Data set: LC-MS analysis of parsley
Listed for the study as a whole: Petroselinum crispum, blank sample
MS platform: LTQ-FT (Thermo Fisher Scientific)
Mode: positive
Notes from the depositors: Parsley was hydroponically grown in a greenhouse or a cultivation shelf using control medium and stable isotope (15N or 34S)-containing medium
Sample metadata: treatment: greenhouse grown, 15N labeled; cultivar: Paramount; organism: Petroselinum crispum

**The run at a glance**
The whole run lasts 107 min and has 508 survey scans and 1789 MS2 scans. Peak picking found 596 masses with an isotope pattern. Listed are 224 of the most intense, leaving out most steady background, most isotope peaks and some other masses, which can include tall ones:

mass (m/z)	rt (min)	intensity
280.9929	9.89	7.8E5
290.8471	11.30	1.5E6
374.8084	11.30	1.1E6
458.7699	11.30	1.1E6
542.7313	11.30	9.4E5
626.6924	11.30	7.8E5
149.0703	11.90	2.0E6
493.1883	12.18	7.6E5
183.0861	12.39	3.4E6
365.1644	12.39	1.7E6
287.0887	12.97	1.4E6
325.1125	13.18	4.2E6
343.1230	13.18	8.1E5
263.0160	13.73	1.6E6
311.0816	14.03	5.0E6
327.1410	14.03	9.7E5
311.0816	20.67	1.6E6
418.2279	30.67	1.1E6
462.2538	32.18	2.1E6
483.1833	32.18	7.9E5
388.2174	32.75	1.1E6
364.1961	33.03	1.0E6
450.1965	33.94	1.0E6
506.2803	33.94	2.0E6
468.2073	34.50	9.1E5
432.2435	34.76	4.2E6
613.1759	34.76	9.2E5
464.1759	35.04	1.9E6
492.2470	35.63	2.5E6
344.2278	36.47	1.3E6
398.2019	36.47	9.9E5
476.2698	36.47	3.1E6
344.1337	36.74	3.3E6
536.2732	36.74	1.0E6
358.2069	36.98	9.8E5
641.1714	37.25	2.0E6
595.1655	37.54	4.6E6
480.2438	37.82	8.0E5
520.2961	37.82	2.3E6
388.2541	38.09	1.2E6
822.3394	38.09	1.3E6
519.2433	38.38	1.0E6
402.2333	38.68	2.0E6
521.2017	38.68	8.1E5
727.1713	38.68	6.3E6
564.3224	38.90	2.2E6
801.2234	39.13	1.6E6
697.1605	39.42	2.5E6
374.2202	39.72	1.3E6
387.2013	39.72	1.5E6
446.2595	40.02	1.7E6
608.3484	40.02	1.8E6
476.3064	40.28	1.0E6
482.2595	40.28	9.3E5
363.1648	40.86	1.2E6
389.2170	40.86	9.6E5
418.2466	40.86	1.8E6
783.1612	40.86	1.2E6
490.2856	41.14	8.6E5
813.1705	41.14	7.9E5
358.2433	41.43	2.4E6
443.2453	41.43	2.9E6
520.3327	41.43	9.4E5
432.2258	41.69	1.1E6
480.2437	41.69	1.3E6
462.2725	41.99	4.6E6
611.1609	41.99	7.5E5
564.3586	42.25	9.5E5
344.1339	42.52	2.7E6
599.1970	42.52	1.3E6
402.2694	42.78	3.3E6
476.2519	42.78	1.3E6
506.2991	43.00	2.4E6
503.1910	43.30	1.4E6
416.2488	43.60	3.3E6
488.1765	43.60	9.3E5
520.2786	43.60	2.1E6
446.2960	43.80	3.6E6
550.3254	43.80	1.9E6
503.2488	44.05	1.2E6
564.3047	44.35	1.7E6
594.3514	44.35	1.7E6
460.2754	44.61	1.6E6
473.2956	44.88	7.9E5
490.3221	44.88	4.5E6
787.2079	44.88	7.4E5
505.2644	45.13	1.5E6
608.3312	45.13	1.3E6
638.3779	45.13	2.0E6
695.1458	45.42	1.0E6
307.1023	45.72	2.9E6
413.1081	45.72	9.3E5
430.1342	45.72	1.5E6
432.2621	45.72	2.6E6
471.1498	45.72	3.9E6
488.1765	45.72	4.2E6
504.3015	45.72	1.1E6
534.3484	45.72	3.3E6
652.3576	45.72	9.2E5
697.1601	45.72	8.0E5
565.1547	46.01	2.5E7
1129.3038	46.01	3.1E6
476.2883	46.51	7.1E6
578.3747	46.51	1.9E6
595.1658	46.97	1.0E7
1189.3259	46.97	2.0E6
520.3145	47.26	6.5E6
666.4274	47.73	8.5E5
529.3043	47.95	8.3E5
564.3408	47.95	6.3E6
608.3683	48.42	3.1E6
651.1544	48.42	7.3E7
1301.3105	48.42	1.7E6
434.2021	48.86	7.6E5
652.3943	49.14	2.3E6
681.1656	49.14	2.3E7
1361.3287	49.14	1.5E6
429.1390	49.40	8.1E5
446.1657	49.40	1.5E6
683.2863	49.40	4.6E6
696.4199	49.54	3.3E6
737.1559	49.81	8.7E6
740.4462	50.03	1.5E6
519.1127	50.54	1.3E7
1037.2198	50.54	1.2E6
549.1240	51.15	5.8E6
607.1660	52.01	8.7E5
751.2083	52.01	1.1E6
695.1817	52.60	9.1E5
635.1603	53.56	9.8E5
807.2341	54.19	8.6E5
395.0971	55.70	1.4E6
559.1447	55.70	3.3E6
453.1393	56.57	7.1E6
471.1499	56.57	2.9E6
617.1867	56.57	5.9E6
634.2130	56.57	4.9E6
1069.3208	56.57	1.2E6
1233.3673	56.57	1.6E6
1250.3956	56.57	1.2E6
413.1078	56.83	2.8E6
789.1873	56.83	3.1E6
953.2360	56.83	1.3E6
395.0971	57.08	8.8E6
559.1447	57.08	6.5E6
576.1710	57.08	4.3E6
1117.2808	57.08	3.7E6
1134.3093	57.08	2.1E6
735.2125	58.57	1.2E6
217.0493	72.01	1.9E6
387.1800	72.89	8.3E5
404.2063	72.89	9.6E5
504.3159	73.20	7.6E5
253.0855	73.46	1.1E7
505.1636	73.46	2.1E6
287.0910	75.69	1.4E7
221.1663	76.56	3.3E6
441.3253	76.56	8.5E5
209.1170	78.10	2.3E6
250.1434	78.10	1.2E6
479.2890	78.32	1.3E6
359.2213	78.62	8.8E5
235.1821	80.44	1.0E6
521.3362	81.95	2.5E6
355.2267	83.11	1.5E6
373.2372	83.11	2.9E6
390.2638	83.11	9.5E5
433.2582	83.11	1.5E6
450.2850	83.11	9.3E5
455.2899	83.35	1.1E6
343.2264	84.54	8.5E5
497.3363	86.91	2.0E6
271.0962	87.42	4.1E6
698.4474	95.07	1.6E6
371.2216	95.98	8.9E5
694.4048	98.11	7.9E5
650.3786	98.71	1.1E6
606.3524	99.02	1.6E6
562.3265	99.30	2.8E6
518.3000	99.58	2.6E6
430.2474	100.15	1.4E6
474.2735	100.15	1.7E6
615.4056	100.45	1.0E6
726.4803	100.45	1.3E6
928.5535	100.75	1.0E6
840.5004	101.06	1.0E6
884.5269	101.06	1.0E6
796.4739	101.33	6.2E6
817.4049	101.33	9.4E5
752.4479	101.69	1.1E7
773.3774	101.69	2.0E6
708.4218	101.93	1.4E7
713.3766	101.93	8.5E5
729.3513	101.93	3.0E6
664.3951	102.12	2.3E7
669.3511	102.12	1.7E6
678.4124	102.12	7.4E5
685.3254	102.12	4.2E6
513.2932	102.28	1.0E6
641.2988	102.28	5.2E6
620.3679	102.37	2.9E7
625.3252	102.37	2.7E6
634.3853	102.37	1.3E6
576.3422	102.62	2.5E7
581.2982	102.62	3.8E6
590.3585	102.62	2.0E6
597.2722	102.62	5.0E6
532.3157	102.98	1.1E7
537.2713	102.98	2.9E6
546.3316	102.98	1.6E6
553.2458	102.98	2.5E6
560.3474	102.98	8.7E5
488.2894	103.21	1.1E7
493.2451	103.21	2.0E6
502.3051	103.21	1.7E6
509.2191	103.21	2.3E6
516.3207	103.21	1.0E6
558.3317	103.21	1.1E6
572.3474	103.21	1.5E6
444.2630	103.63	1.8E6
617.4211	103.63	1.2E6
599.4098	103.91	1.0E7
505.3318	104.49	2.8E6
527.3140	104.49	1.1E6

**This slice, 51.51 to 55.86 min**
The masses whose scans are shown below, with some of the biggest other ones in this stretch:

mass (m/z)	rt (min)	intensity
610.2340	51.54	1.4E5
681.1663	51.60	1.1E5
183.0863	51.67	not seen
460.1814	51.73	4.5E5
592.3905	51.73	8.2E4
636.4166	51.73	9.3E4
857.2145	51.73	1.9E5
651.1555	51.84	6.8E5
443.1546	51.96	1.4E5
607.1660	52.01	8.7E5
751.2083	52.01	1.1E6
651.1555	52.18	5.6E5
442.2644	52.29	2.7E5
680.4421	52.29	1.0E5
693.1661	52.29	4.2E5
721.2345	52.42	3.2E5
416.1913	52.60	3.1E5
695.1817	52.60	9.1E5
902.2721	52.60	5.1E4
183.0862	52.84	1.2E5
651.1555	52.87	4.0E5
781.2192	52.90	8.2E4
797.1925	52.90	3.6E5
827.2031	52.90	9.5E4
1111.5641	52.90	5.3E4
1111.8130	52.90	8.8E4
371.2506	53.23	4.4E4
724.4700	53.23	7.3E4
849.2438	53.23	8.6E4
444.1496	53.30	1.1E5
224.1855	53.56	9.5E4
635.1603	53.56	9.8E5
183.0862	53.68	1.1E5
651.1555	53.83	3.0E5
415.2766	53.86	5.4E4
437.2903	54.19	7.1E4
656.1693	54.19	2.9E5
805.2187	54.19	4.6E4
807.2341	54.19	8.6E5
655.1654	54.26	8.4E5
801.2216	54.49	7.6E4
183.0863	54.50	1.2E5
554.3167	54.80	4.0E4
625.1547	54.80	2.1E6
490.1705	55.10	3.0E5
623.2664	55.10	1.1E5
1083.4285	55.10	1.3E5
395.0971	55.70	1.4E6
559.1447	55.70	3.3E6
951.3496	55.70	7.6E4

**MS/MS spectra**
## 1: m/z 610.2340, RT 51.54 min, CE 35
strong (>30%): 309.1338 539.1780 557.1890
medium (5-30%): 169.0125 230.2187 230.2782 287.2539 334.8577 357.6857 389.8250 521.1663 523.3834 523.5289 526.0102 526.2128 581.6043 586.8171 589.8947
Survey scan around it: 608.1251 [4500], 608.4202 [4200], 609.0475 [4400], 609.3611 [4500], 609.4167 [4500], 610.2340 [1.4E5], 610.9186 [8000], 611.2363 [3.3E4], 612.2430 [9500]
Ion formula probably C25H40NO16+. Confidence 0.54.
Peak formulas, by exact mass: 169.0125 = C7H5O5+; 309.1338 = C16H21O6+; 521.1663 = C25H29O12+; 526.2128 = C21H36NO14+ (C4H4O2 lost); 539.1780 = C25H31O13+; 557.1890 = C25H33O14+ (2 H2O + NH3 lost)

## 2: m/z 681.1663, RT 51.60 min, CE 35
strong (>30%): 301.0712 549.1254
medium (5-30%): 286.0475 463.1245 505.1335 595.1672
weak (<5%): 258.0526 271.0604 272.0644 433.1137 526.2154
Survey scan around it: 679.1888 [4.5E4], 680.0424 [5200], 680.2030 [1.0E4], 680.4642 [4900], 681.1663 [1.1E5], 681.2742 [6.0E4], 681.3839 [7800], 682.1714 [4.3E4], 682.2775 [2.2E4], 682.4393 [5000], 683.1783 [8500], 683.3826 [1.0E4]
C30H33O18+; most likely C30H32O18 as [M+H]+. No structure assigned. Confidence 0.78.
Peak formulas, by exact mass: 301.0712 = C16H13O6+; 463.1245 = C22H23O11+; 505.1335 = C24H25O12+; 549.1254 = C25H25O14+; 595.1672 = C27H31O15+ (C3H2O3 lost)

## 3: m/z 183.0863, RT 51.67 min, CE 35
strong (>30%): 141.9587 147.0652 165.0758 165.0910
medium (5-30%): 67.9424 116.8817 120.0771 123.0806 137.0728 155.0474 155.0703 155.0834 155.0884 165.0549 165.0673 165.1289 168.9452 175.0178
The ion is C6H15O6+. Some main peaks are unassigned, so the spectrum may be mixed.

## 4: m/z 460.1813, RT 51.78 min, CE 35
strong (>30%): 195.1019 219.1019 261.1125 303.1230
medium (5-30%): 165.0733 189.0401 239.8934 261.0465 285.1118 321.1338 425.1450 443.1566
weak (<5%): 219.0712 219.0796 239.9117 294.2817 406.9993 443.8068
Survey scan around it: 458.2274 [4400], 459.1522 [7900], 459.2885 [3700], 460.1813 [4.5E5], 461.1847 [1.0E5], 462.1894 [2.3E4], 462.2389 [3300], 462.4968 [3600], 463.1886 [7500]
Ion formula probably C20H30NO11+. Confidence 0.81.
Peak formulas, by exact mass: 189.0401 = C7H9O6+; 195.1019 = C11H15O3+; 219.0796 = C16H11O+; 219.1019 = C13H15O3+; 261.0465 = C6H13O11+; 261.1125 = C15H17O4+; 285.1118 = C17H17O4+; 303.1230 = C17H19O5+; 321.1338 = C17H21O6+; 425.1450 = C20H25O10+ (H2O + NH3 lost); 443.1566 = C20H27O11+ (NH3 lost)

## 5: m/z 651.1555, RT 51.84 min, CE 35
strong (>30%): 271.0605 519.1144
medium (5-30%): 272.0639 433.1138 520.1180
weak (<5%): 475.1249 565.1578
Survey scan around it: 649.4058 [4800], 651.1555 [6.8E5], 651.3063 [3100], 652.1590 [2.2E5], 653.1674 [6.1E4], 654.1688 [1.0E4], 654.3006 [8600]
C29H31O17+; most likely C29H30O17 as [M+H]+. No structure assigned. Confidence 0.83.
Peak formulas, by exact mass: 271.0605 = C15H11O5+; 433.1138 = C21H21O10+; 519.1144 = C24H23O13+; 565.1578 = C26H29O14+ (C3H2O3 lost)

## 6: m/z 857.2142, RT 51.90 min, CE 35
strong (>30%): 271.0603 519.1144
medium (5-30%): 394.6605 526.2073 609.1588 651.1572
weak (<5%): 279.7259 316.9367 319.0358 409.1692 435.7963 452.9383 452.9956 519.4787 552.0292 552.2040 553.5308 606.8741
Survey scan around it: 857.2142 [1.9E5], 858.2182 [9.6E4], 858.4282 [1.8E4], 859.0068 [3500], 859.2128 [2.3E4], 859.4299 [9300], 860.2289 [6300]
Ion formula probably C40H41O21+. Confidence 0.59.
Peak formulas, by exact mass: 271.0603 = C15H11O5+; 519.1144 = C24H23O13+; 609.1588 = C31H29O13+; 651.1572 = C29H31O17+

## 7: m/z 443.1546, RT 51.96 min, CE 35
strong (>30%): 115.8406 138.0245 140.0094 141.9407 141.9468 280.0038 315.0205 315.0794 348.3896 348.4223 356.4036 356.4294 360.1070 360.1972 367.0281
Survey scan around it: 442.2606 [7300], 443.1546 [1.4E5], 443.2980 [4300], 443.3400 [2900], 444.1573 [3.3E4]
Ion formula probably C20H27O11+. Another ion of the same compound would help confirm this. Some main peaks are unassigned, so the spectrum may be mixed.

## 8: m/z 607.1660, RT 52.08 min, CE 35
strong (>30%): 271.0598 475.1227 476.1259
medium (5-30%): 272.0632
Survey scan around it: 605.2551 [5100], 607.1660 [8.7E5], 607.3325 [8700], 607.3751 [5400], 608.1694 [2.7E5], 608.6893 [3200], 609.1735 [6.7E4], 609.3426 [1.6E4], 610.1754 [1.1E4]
C28H31O15+; most likely C28H30O15 as [M+H]+. No structure assigned. Confidence 0.86.
Peak formulas, by exact mass: 271.0598 = C15H11O5+; 475.1227 = C23H23O11+

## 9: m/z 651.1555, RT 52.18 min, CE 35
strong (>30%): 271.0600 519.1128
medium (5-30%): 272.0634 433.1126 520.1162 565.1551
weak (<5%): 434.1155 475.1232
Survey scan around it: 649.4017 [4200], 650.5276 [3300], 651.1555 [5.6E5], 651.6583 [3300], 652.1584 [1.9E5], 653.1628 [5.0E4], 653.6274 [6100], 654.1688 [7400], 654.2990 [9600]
C29H31O17+; most likely C29H30O17 as [M+H]+. No structure assigned. Confidence 0.83.
Peak formulas, by exact mass: 271.0600 = C15H11O5+; 433.1126 = C21H21O10+; 475.1232 = C23H23O11+; 519.1128 = C24H23O13+; 565.1551 = C26H29O14+ (C3H2O3 lost)

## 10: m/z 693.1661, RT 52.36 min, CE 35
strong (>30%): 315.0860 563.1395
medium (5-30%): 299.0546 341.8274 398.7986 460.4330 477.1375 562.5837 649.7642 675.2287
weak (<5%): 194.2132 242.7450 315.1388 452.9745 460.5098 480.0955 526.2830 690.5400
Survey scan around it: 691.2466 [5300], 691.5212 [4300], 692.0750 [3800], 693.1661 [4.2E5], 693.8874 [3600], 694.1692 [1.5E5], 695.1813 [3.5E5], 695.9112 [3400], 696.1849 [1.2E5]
Tentative formulas, best first: C31H33O18+ 0.79. Top candidate: [M+H]+ of C31H32O18. If C31H33O18+: fragments: 563.1395 C26H27O14+, 477.1375 C23H25O11+, 315.1388 C22H19O2+, 315.0860 C17H15O6+, 299.0546 C16H11O6+.

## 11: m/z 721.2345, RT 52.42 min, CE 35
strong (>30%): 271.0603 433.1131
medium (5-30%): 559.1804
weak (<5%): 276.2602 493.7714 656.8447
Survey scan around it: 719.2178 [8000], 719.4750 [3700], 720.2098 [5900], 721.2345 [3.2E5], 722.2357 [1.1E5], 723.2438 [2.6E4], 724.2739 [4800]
Tentative formulas, best first: C34H41O17+ 0.89. Top candidate: [M+H]+ of C34H40O17. If C34H41O17+: peaks explained: 559.1804 C28H31O12+, 433.1131 C21H21O10+, 271.0603 C15H11O5+. Neutral losses: C6H10O5 to 559.1804.

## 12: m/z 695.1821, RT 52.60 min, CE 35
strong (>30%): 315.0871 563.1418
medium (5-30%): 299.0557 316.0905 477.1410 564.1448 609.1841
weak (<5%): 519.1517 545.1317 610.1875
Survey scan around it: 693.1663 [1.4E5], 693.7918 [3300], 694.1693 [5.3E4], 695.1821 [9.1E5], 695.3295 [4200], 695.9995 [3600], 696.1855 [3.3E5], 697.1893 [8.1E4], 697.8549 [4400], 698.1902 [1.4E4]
The ion is C31H35O18+. Confidence 0.99.
Peak formulas, by exact mass: 299.0557 = C16H11O6+; 315.0871 = C17H15O6+; 477.1410 = C23H25O11+; 563.1418 = C26H27O14+; 609.1841 = C28H33O15+ (C3H2O3 lost)

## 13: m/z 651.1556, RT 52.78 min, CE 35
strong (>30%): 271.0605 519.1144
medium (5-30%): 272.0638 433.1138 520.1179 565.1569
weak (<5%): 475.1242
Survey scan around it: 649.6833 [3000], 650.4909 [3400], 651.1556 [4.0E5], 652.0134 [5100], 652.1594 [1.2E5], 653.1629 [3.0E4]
C29H31O17+; most likely C29H30O17 as [M+H]+. No structure assigned. Confidence 0.83.
Peak formulas, by exact mass: 271.0605 = C15H11O5+; 433.1138 = C21H21O10+; 475.1242 = C23H23O11+; 519.1144 = C24H23O13+; 565.1569 = C26H29O14+ (C3H2O3 lost)

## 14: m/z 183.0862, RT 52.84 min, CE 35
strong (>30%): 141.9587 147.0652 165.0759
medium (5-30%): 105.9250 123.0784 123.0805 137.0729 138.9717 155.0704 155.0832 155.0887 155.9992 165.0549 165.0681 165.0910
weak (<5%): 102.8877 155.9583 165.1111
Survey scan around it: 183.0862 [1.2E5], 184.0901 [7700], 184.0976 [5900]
The ion is C6H15O6+. Some main peaks are unassigned, so the spectrum may be mixed.

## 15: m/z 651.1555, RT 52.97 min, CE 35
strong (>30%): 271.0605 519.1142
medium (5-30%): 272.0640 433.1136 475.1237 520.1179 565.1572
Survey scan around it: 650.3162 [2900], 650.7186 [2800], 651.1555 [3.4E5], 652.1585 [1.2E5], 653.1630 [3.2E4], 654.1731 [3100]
C29H31O17+; most likely C29H30O17 as [M+H]+. No structure assigned. Confidence 0.73.
Peak formulas, by exact mass: 271.0605 = C15H11O5+; 433.1136 = C21H21O10+; 475.1237 = C23H23O11+; 519.1142 = C24H23O13+; 565.1572 = C26H29O14+ (C3H2O3 lost)

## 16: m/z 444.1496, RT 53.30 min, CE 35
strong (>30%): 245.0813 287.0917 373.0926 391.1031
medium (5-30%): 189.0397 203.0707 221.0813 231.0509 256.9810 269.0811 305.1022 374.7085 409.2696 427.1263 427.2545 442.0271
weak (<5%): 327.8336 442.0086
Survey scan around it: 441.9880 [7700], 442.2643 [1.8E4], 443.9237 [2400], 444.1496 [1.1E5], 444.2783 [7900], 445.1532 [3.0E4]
C19H26NO11+; most likely C19H22O11 as [M+NH4]+. No structure assigned. Confidence 0.88.
Peak formulas, by exact mass: 189.0397 = C7H9O6+; 203.0707 = C12H11O3+; 221.0813 = C12H13O4+; 231.0509 = C9H11O7+; 245.0813 = C14H13O4+; 269.0811 = C16H13O4+; 287.0917 = C16H15O5+; 305.1022 = C16H17O6+; 373.0926 = C19H17O8+; 391.1031 = C19H19O9+ (2 H2O + NH3 lost)

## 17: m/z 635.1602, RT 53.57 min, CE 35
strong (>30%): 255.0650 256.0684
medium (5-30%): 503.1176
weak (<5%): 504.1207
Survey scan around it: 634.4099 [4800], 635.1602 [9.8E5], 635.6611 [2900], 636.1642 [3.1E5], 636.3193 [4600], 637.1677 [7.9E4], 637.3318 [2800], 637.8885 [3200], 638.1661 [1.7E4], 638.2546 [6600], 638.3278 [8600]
C29H31O16+; most likely C29H30O16 as [M+H]+. No structure assigned. Confidence 0.79.
Peak formulas, by exact mass: 255.0650 = C15H11O4+; 503.1176 = C24H23O12+

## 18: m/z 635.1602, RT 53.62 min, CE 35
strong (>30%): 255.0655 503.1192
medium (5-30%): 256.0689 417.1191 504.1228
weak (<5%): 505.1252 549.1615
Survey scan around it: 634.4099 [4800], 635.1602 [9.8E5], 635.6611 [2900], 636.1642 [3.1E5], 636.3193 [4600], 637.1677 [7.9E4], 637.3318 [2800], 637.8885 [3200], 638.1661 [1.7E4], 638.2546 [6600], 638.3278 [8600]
C29H31O16+; most likely C29H30O16 as [M+H]+. No structure assigned. Confidence 0.80.
Peak formulas, by exact mass: 255.0655 = C15H11O4+; 417.1191 = C21H21O9+; 503.1192 = C24H23O12+

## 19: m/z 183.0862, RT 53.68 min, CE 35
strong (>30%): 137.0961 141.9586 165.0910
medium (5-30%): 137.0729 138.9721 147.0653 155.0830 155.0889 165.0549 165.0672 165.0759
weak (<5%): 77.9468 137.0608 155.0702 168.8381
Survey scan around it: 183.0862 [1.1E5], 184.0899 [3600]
Ion formula probably C6H15O6+. Some main peaks are unassigned, so the spectrum may be mixed.

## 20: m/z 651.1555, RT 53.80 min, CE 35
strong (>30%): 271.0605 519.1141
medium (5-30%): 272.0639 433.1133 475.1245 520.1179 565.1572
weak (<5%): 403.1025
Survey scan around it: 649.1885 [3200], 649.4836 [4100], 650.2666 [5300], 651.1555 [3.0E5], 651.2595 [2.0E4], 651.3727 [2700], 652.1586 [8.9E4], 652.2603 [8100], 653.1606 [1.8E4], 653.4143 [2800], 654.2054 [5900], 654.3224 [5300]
C29H31O17+; most likely C29H30O17 as [M+H]+. No structure assigned. Confidence 0.74.
Peak formulas, by exact mass: 271.0605 = C15H11O5+; 433.1133 = C21H21O10+; 475.1245 = C23H23O11+; 519.1141 = C24H23O13+; 565.1572 = C26H29O14+ (C3H2O3 lost)

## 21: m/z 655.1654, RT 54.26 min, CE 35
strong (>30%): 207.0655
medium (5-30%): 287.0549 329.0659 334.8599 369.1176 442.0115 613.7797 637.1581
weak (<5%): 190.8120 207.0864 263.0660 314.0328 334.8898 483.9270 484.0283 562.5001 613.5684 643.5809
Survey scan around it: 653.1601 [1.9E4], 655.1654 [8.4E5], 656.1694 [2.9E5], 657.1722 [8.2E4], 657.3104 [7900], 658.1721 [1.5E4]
Ion formula probably C32H31O15+. Confidence 0.80.
Peak formulas, by exact mass: 207.0655 = C11H11O4+; 207.0864 = C8H15O6+; 287.0549 = C15H11O6+; 329.0659 = C17H13O7+; 369.1176 = C17H21O9+; 637.1581 = C32H29O14+ (H2O lost)
Possible structures for C32H30O15 [M+H]+ (probability): COc1cc(C=CC(=O)Oc2cc3oc(-c4ccc(O)cc4)cc(=O)c3c(O)c2OC2OC(CO)C(O)C(O)C2O)cc(OC)c1O, p=0.15; COc1cc(C=CC(=O)OC2C(CO)OC(Oc3cc4c(O)cc(=O)cc-4oc3-c3ccc(O)c(O)c3)C(O)C2O)cc(OC)c1O, p=0.05; COc1cc(C=CC(=O)OCC2OC(c3c(-c4ccc(O)c(O)c4)oc4cc(O)cc(O)c4c3=O)C(O)C(O)C2O)cc(OC)c1O, p=0.05; other, p=0.75

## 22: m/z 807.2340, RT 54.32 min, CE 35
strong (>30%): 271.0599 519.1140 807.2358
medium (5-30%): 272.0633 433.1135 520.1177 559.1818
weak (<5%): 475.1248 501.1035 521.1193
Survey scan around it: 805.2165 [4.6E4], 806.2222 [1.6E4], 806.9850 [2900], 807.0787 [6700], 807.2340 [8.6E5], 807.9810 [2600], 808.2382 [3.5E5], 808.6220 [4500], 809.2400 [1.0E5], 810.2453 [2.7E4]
Ion formula probably C37H43O20+. Confidence 0.58.
Peak formulas, by exact mass: 271.0599 = C15H11O5+; 433.1135 = C21H21O10+; 475.1248 = C23H23O11+; 519.1140 = C24H23O13+; 559.1818 = C28H31O12+; 807.2358 = C37H43O20+ (precursor)

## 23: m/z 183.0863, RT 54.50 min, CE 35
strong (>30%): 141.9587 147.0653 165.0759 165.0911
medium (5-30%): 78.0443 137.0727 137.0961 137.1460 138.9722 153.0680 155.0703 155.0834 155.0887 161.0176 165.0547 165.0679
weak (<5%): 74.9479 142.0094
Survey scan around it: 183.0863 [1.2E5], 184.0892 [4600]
The ion is C6H15O6+. Some main peaks are unassigned, so the spectrum may be mixed.

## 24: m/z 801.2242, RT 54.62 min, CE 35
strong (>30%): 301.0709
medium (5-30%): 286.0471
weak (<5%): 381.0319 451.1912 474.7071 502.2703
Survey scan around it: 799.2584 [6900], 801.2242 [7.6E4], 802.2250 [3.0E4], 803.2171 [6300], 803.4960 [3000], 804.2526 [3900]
Ion formula probably C38H41O19+. Confidence 0.58.
Peak formulas, by exact mass: 301.0709 = C16H13O6+

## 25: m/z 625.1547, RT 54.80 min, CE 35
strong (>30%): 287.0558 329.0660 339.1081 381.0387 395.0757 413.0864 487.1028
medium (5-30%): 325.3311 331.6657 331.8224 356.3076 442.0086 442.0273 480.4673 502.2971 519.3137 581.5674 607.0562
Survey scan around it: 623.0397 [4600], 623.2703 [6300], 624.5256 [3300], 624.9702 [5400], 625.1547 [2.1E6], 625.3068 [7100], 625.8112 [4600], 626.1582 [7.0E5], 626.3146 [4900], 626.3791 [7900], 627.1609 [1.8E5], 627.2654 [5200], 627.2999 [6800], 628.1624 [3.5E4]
Ion formula probably C31H29O14+. Confidence 0.80.
Peak formulas, by exact mass: 287.0558 = C15H11O6+; 329.0660 = C17H13O7+; 339.1081 = C16H19O8+; 395.0757 = C21H15O8+; 413.0864 = C21H17O9+; 487.1028 = C27H19O9+
Possible structures for C31H28O14 [M+H]+ (probability): Buddlenoid b, COc1cc(C=CC(=O)OCC2OC(Oc3cc(O)c4c(=O)c(O)c(-c5ccc(O)cc5)oc4c3)C(O)C(O)C2O)ccc1O, p=0.11; 2''-O-Feruloylorientin, COc1cc(C=CC(=O)OC2C(c3c(O)cc(O)c4c(=O)cc(-c5ccc(O)c(O)c5)oc34)OC(CO)C(O)C2O)ccc1O, p=0.06; COc1cc(C=CC(=O)OCC2OC(Oc3c(-c4ccc(O)cc4)oc4cc(O)cc(O)c4c3=O)C(O)C(O)C2O)ccc1O, p=0.04; 4''-Methyl-6''-(3,4-dihydroxy-E-cinnamoyl)isoorientin, COC1C(COC(=O)C=Cc2ccc(O)c(O)c2)OC(c2c(O)cc3oc(-c4ccc(O)c(O)c4)cc(=O)c3c2O)C(O)C1O, p=0.04; other, p=0.75

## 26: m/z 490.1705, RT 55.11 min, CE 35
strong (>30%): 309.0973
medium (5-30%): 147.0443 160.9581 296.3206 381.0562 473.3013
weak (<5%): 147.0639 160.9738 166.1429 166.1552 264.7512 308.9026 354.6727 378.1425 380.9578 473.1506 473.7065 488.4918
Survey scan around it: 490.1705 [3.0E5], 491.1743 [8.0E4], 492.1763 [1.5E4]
C24H28NO10+; most likely C24H24O10 as [M+NH4]+. No structure assigned. Confidence 0.70.
Peak formulas, by exact mass: 147.0443 = C9H7O2+; 309.0973 = C15H17O7+

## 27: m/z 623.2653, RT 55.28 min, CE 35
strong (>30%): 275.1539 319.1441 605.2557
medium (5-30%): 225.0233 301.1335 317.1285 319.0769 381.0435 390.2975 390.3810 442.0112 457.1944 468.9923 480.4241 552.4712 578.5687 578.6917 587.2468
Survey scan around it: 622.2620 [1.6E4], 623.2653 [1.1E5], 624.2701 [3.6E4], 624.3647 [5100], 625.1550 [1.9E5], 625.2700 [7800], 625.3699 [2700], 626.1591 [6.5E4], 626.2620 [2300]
Tentative formulas, best first: C26H43N2O15+ 0.49. Neutral losses: H2O to 605.2557.

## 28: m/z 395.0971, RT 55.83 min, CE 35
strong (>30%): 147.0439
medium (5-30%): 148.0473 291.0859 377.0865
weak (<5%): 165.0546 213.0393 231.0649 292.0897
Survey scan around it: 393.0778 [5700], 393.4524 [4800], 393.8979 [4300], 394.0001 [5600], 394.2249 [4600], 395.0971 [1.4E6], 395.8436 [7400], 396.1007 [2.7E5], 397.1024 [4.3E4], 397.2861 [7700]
The ion is C18H19O10+. Confidence 0.99. Class: Cinnamic acids and derivatives.
Peak formulas, by exact mass: 147.0439 = C9H7O2+; 291.0859 = C15H15O6+; 377.0865 = C18H17O9+ (H2O lost)

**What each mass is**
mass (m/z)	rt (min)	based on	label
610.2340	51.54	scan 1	tentatively C25H40NO16+
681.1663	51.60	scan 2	probably C30H32O18 [M+H]+
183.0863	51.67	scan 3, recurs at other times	probably C6H15O6+ (the spectrum may be mixed) (not in the survey scan, so doubtful) (perhaps background, or a peak's tail)
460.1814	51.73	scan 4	tentatively C20H30NO11+
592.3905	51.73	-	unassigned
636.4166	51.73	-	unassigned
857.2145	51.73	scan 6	tentatively C40H41O21+
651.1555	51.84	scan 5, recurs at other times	probably C29H30O17 [M+H]+ (perhaps background, or a peak's tail)
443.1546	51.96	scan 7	tentatively C20H27O11+ (the spectrum may be mixed)
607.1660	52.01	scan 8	probably C28H30O15 [M+H]+
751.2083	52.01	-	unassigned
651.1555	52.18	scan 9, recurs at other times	probably C29H30O17 [M+H]+ (perhaps background, or a peak's tail)
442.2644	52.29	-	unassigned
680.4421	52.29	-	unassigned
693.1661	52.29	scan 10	unassigned
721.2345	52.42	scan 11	unassigned
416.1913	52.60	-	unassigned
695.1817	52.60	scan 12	C31H35O18+
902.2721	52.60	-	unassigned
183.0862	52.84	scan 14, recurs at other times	probably C6H15O6+ (the spectrum may be mixed) (perhaps background, or a peak's tail)
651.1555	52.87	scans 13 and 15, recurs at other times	probably C29H30O17 [M+H]+ (perhaps background, or a peak's tail)
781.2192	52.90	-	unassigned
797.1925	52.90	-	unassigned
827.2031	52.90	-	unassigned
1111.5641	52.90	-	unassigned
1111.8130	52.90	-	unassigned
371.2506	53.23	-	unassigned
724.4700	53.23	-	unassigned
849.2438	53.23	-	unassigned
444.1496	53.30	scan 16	probably C19H22O11 [M+NH4]+
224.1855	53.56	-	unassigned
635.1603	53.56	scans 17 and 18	probably C29H30O16 [M+H]+
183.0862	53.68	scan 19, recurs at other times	tentatively C6H15O6+ (the spectrum may be mixed) (perhaps background, or a peak's tail)
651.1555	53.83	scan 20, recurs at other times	probably C29H30O17 [M+H]+ (perhaps background, or a peak's tail)
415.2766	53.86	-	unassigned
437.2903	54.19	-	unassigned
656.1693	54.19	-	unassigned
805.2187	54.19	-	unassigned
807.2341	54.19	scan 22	tentatively C37H43O20+
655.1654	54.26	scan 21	tentatively C32H31O15+
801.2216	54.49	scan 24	tentatively C38H41O19+
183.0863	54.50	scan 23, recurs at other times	probably C6H15O6+ (the spectrum may be mixed) (perhaps background, or a peak's tail)
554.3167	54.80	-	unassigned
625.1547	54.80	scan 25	tentatively C31H29O14+
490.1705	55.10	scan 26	probably C24H24O10 [M+NH4]+
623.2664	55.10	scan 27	unassigned
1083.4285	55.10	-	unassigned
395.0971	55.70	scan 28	C18H19O10+
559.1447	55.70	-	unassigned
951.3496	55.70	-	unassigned